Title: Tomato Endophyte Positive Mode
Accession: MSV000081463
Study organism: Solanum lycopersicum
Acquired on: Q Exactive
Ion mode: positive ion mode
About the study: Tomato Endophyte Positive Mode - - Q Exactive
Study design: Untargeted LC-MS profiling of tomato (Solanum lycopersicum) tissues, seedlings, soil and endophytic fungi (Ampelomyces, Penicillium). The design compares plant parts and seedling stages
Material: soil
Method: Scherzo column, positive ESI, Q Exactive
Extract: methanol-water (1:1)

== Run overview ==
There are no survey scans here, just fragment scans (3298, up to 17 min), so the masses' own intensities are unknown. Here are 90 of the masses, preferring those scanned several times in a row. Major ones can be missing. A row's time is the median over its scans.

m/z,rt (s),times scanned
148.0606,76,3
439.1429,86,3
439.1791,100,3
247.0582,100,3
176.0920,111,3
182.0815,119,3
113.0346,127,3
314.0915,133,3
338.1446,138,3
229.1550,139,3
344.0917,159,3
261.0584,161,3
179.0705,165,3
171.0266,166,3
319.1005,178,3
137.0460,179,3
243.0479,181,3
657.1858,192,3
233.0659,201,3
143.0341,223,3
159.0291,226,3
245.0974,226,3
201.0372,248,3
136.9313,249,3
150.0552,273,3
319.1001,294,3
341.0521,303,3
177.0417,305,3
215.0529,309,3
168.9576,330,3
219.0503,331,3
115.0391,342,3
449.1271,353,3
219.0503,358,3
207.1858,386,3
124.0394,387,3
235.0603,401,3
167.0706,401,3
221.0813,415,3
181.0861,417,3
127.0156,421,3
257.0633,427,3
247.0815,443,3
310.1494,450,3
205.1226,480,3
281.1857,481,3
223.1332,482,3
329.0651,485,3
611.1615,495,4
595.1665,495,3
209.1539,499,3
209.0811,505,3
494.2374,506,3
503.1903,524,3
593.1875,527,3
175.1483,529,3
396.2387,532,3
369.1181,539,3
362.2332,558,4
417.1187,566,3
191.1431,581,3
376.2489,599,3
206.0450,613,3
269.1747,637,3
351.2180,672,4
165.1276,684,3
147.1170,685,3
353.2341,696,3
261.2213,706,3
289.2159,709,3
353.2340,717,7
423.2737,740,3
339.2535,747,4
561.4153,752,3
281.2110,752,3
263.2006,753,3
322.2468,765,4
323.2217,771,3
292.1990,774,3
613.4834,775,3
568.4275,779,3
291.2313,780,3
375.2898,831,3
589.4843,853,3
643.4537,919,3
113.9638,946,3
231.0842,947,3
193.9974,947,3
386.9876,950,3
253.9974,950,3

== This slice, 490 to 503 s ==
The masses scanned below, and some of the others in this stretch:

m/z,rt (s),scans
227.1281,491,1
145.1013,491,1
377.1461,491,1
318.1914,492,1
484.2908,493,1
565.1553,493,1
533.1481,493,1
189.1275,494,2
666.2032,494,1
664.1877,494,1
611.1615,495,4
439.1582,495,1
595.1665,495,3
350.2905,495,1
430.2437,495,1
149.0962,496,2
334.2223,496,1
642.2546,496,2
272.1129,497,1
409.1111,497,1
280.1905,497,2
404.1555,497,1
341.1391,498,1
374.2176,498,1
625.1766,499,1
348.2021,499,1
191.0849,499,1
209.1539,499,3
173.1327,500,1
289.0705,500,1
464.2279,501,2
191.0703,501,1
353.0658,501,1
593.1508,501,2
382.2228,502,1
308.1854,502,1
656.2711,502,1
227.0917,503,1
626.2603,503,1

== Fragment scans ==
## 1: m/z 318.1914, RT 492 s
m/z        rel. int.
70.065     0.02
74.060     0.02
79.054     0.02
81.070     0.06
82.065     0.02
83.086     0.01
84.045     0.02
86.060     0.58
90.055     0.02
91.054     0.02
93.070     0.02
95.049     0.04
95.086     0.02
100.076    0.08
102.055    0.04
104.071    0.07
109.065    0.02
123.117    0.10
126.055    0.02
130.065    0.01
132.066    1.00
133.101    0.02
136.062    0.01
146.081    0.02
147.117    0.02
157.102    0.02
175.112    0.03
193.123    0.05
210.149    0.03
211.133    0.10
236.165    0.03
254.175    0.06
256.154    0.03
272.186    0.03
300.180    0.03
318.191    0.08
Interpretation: Assigned product ions: 132.066 C5H10NO3+, 86.060 C4H8NO+. Likely formula C15H27NO6 ([M+H]+, ion C15H28NO6+). (p = 0.92)

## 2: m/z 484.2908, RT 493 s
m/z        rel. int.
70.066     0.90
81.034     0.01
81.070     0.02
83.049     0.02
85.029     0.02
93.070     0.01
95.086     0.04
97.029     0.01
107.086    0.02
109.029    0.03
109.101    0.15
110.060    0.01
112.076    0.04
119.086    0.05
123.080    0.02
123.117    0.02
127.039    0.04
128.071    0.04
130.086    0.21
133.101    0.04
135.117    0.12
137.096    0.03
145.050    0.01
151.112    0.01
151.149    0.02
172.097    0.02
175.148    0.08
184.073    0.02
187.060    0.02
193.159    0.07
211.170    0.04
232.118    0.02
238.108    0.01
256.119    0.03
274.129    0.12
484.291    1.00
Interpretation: Peaks explained: 130.086 C6H12NO2+, 109.101 C8H13+, 70.066 C4H8N+. Ion formula probably C25H42NO8+. (p = 0.58)

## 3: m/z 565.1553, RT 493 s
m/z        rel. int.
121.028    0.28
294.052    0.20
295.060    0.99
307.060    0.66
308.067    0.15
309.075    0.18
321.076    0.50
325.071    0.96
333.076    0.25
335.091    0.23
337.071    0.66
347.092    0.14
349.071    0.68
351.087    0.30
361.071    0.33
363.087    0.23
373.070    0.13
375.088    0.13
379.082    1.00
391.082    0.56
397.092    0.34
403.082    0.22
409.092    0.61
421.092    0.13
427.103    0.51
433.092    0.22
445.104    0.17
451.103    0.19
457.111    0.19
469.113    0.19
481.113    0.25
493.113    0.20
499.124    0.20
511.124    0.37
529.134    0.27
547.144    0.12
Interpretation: Fragment formulas: 427.103 C22H19O9+, 337.071 C19H13O6+, 325.071 C18H13O6+, 321.076 C19H13O5+, 307.060 C18H11O5+, 295.060 C17H11O5+. C26H28O14, seen as [M+H]+. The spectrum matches Isoschaftoside, O=c1cc(-c2ccc(O)cc2)oc2c(C3OC(CO)C(O)C(O)C3O)c(O)c(C3OCC(O)C(O)C3O)c(O)c12 (MSI level 2). The spectrum does not separate it from Schaftoside (O=c1cc(-c2ccc(O)cc2)oc2c(C3OCC(O)C(O)C3O)c(O)c(C3OC(CO)C(O)C(O)C3O)c(O)c12). (Flavonoids)

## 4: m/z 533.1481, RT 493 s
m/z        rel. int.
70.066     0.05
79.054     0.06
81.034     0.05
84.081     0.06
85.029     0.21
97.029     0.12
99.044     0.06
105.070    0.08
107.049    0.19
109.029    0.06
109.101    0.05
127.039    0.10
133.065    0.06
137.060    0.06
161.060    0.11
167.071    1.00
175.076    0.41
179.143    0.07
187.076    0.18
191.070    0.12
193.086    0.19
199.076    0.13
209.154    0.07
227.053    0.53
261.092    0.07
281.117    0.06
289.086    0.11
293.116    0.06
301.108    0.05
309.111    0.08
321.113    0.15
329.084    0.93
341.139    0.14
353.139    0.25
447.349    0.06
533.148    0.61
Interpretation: Likely formula C20H30O15 ([M+Na]+, ion C20H30NaO15+). (p = 0.79). Class: Carboxylic acids and derivatives. A better scan would help confirm this.
Structure candidates for C20H30O15 [M+Na]+, most likely first: 9% CC(=O)OCC1OC(OC2(COC(C)=O)OC(CO)C(O)C2O)C(OC(C)=O)C(O)C1OC(C)=O | 9% CC(=O)OCC1OC(OC2(COC(C)=O)OC(CO)C(O)C2O)C(OC(C)=O)C(OC(C)=O)C1O | 82% none of these

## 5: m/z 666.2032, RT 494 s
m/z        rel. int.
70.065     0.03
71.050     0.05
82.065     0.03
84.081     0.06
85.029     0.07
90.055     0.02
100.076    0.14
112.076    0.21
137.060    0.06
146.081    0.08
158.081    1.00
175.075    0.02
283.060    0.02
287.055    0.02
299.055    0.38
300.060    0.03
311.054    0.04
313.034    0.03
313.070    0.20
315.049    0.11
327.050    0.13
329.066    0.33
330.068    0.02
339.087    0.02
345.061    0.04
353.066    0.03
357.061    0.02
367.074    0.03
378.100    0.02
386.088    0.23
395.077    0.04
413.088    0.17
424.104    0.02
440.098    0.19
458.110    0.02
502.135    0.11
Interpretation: Likely formula C30H35NO16 ([M+H]+, ion C30H36NO16+). (p = 0.85)

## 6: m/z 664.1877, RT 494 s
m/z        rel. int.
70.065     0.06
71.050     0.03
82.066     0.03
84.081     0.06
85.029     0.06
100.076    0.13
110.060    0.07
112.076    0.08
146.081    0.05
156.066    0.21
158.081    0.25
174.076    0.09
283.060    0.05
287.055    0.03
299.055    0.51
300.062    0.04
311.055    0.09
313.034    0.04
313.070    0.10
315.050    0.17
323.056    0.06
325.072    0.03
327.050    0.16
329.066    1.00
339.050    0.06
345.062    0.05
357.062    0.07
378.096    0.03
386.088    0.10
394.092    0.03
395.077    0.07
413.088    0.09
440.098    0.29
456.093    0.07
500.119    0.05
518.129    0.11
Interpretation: Mass differences fit C6H10O4 to 518.129. Assigned ions: 440.098 C22H18NO9+, 329.066 C17H13O7+, 299.055 C16H11O6+. Likely formula C30H33NO16 ([M+H]+, ion C30H34NO16+). (p = 0.83)

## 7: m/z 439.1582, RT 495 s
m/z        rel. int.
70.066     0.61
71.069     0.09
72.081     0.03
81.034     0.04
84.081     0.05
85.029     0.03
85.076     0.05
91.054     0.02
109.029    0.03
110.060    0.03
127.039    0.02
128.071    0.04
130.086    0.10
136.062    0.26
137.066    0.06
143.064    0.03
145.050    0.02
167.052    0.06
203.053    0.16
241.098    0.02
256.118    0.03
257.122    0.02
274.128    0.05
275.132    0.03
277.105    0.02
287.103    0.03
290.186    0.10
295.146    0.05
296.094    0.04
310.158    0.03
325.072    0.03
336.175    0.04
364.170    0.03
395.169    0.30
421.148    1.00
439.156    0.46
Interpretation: Mass differences fit H2O to 421.148, CO2 to 395.169. By mass alone: 136.062 C5H6N5+, 130.086 C6H12NO2+, 84.081 C5H10N+, 70.066 C4H8N+. Often a marker: 136.062 (protonated adenine), 70.066 (proline immonium); isomers are possible. Ranked ion formulas (unconfirmed): C17H23N6O8+, score 0.13. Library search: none.

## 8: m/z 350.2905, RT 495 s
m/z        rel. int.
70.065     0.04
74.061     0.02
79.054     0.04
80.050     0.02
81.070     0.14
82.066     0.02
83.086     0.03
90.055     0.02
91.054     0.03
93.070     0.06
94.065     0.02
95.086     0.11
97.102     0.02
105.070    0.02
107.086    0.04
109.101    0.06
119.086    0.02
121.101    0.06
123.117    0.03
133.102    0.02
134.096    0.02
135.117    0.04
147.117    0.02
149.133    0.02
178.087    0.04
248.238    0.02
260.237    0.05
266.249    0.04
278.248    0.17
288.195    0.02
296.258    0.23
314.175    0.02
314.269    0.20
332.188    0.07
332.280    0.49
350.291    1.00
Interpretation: Likely formula C18H39NO5 ([M+H]+, ion C18H40NO5+). (p = 0.97)

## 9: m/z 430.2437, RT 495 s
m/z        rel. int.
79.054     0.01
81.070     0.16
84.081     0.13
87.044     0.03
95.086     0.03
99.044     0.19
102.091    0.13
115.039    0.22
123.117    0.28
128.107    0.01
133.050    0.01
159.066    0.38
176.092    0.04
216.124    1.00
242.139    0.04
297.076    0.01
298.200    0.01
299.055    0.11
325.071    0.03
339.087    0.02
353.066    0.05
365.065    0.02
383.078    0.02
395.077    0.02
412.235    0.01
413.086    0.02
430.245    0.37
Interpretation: [M+H]+ of C21H35NO8, probably COC(=O)CCC(=O)OCCN1C(C)(C)CC(OC(=O)CCC(=O)OC)CC1(C)C. (p = 0.76). Class: Carboxylic acids and derivatives.
Structure candidates for C21H35NO8 [M+H]+, most likely first: 76% COC(=O)CCC(=O)OCCN1C(C)(C)CC(OC(=O)CCC(=O)OC)CC1(C)C | 24% none of these

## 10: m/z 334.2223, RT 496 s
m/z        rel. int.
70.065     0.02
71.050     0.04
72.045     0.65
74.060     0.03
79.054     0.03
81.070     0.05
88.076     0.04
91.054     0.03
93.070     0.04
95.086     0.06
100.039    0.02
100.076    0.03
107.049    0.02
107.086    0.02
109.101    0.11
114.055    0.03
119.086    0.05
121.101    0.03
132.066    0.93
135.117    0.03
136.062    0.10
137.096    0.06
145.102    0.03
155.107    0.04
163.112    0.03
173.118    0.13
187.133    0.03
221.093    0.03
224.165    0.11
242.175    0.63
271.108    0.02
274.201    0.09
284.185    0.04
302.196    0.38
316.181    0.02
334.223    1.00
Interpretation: Mass differences fit CH4O to 302.196. Assigned product ions: 302.196 C15H28NO5+, 242.175 C13H24NO3+, 224.165 C13H22NO2+, 173.118 C9H17O3+, 132.066 C5H10NO3+, 72.045 C3H6NO+. Likely formula C16H31NO6 ([M+H]+, ion C16H32NO6+). (p = 0.78)

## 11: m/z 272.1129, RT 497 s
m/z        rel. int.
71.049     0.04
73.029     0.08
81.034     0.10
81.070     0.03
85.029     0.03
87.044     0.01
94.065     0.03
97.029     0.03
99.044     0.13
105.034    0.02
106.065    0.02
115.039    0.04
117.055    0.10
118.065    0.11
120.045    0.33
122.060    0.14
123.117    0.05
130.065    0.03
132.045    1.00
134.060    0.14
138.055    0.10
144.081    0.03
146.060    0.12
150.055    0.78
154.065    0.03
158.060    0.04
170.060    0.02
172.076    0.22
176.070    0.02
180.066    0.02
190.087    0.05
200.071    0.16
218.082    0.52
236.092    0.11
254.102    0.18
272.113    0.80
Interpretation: Mass differences fit H2O to 254.102, 2 H2O to 236.092, 3 H2O to 218.082. Assigned ions: 150.055 C8H8NO2+, 132.045 C8H6NO+. [M+H]+ of C12H17NO6, probably O=C(O)c1ccccc1NCC(O)C(O)C(O)CO. (p = 0.70). Class: Benzene and substituted derivatives.
Structure candidates for C12H17NO6 [M+H]+, most likely first: 70% O=C(O)c1ccccc1NCC(O)C(O)C(O)CO | 30% none of these

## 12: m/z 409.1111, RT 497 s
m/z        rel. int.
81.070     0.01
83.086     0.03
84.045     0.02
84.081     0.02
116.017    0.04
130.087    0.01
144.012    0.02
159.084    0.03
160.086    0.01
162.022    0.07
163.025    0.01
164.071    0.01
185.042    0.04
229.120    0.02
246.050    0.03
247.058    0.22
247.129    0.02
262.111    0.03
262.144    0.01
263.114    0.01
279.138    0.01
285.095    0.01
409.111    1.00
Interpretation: Mass differences fit C6H10O5 to 247.058. By mass alone: 130.087 C6H12NO2+, 84.081 C5H10N+, 84.045 C4H6NO+, 83.086 C6H11+. No confident formula. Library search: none.

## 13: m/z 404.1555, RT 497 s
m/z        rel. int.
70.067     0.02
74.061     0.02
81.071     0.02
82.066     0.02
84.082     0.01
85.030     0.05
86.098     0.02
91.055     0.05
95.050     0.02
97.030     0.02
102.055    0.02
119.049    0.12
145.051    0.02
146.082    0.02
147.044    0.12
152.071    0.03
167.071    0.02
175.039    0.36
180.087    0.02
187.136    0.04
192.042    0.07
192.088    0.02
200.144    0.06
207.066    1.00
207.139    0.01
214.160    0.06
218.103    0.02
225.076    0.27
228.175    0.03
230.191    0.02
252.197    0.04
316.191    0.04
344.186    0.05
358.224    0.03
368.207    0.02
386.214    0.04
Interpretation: Peaks explained: 225.076 C11H13O5+, 207.066 C11H11O4+, 175.039 C10H7O3+, 119.049 C8H7O+. [M+NH4]+ of C17H22O10; a weak lead is Sinapic acid O-glucoside, COc1cc(C=CC(=O)O)cc(OC)c1OC1OC(CO)C(O)C(O)C1O or something close to it. (p = 0.52). Class: Organooxygen compounds.
Structure candidates for C17H22O10 [M+NH4]+, most likely first: 44% Sinapic acid O-glucoside, COc1cc(C=CC(=O)O)cc(OC)c1OC1OC(CO)C(O)C(O)C1O | 40% Sinapoylhexoside, COc1cc(C=CC(=O)OC2OC(CO)C(O)C(O)C2O)cc(OC)c1O | 16% none of these

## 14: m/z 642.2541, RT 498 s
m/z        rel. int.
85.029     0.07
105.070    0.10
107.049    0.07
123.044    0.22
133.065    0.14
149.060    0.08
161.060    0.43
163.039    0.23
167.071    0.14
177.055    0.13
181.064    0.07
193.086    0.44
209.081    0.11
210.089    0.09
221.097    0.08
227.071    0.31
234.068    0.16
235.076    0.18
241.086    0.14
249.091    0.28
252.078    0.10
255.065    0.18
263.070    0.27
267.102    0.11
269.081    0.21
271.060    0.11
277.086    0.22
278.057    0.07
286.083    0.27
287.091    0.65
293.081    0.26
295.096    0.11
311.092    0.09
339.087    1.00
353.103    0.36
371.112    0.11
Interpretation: Assigned product ions: 339.087 C19H15O6+, 287.091 C16H15O5+, 193.086 C11H13O3+. Likely formula C33H36O12 ([M+NH4]+, ion C33H40NO12+). (p = 0.95)

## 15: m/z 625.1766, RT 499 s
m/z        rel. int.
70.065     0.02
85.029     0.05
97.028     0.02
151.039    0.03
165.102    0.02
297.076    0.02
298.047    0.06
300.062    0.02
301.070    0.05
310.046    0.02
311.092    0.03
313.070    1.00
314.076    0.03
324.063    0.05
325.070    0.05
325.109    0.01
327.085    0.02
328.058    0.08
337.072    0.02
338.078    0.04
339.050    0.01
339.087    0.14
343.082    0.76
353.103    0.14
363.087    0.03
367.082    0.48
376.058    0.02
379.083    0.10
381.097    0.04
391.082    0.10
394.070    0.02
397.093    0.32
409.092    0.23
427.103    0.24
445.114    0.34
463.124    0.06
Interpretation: Fragment formulas: 445.114 C22H21O10+, 427.103 C22H19O9+, 397.093 C21H17O8+, 367.082 C20H15O7+, 343.082 C18H15O7+, 313.070 C17H13O6+. The ion is C28H33O16+. (p = 1.00) Class: Flavonoids.

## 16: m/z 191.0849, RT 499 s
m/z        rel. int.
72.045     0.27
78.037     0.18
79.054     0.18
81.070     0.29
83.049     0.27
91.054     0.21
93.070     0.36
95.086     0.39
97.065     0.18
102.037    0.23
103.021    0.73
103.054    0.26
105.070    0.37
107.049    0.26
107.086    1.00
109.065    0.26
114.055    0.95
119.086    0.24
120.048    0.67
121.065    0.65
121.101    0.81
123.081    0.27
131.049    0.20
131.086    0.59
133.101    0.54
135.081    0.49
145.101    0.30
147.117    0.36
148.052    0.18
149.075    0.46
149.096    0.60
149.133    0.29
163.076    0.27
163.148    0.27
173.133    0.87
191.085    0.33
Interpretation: Mass differences fit C2H2O to 149.075. The ion is C7H15N2O2S+. A better scan would help confirm this.

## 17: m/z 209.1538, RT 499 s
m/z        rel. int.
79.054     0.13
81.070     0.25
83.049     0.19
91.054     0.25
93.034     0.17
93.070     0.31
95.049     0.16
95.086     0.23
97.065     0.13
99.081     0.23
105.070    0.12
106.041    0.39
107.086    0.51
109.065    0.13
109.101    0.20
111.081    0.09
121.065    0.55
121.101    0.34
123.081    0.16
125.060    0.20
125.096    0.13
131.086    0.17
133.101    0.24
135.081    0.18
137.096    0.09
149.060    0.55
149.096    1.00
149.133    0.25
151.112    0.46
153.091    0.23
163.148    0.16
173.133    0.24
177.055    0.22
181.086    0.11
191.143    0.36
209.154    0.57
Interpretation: Mass differences fit H2O to 191.143, 2 H2O to 173.133, C4H8 to 153.091, C2H4O2 to 149.133. Assigned ions: 149.096 C10H13O+, 121.065 C8H9O+, 107.086 C8H11+. Likely formula C13H20O2 ([M+H]+, ion C13H21O2+). (p = 0.85)

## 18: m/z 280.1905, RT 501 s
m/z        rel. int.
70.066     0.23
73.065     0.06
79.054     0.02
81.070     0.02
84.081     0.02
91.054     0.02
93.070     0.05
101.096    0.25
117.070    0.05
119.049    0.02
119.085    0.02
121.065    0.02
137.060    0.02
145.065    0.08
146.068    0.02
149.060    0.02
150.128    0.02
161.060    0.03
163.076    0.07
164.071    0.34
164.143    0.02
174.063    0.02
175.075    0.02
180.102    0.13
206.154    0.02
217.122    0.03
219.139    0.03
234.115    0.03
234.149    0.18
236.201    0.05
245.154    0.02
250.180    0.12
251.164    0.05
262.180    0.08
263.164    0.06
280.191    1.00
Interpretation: Peaks explained: 164.071 C9H10NO2+, 101.096 C6H13O+, 70.066 C4H8N+. Ion formula probably C16H26NO3+. (p = 0.78)

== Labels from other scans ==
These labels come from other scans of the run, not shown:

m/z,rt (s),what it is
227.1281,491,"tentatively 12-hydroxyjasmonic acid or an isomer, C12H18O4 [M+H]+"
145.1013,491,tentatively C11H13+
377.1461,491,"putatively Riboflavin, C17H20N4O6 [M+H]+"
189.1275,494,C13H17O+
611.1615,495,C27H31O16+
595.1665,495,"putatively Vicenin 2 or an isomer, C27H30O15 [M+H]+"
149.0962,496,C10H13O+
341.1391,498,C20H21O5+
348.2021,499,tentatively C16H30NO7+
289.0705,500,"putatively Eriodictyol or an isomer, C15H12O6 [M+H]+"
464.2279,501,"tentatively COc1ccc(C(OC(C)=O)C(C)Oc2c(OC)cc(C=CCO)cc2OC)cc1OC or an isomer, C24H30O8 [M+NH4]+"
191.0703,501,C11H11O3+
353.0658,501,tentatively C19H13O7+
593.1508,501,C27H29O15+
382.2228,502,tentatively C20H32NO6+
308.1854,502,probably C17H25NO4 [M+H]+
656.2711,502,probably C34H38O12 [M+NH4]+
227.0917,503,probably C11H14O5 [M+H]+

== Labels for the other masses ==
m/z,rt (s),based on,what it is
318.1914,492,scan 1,probably C15H27NO6 [M+H]+
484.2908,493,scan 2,tentatively C25H42NO8+
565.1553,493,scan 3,"putatively Isoschaftoside or an isomer, C26H28O14 [M+H]+"
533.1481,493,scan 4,probably C20H30O15 [M+Na]+
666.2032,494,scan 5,probably C30H35NO16 [M+H]+
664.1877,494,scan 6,probably C30H33NO16 [M+H]+
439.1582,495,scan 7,unlabelled
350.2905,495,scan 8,probably C18H39NO5 [M+H]+
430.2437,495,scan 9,"likely COC(=O)CCC(=O)OCCN1C(C)(C)CC(OC(=O)CCC(=O)OC)CC1(C)C, C21H35NO8 [M+H]+, usually a lab contaminant"
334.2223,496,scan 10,probably C16H31NO6 [M+H]+
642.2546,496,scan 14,probably C33H36O12 [M+NH4]+
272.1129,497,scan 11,"likely O=C(O)c1ccccc1NCC(O)C(O)C(O)CO, C12H17NO6 [M+H]+"
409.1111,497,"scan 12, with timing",probably [M+Na]+ of the molecule that gives 404.1555 (tentatively Sinapic acid O-glucoside or an isomer)
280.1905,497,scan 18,tentatively C16H26NO3+
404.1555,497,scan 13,"tentatively Sinapic acid O-glucoside or an isomer, C17H22O10 [M+NH4]+"
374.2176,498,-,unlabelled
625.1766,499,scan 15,C28H33O16+
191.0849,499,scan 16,probably C7H15N2O2S+
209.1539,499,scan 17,probably C13H20O2 [M+H]+
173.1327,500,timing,probably [M+H-2H2O]+ of the molecule that gives 209.1539 (C13H20O2)
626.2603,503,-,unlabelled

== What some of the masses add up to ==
- At 497 s, 2 masses probably come from one molecule, tentatively Sinapic acid O-glucoside or an isomer (C17H22O10): 404.1555 [M+NH4]+ and 409.1111 [M+Na]+.
- At 499 s, 2 masses probably come from one molecule, C13H20O2: 209.1539 [M+H]+ and 173.1327 [M+H-2H2O]+.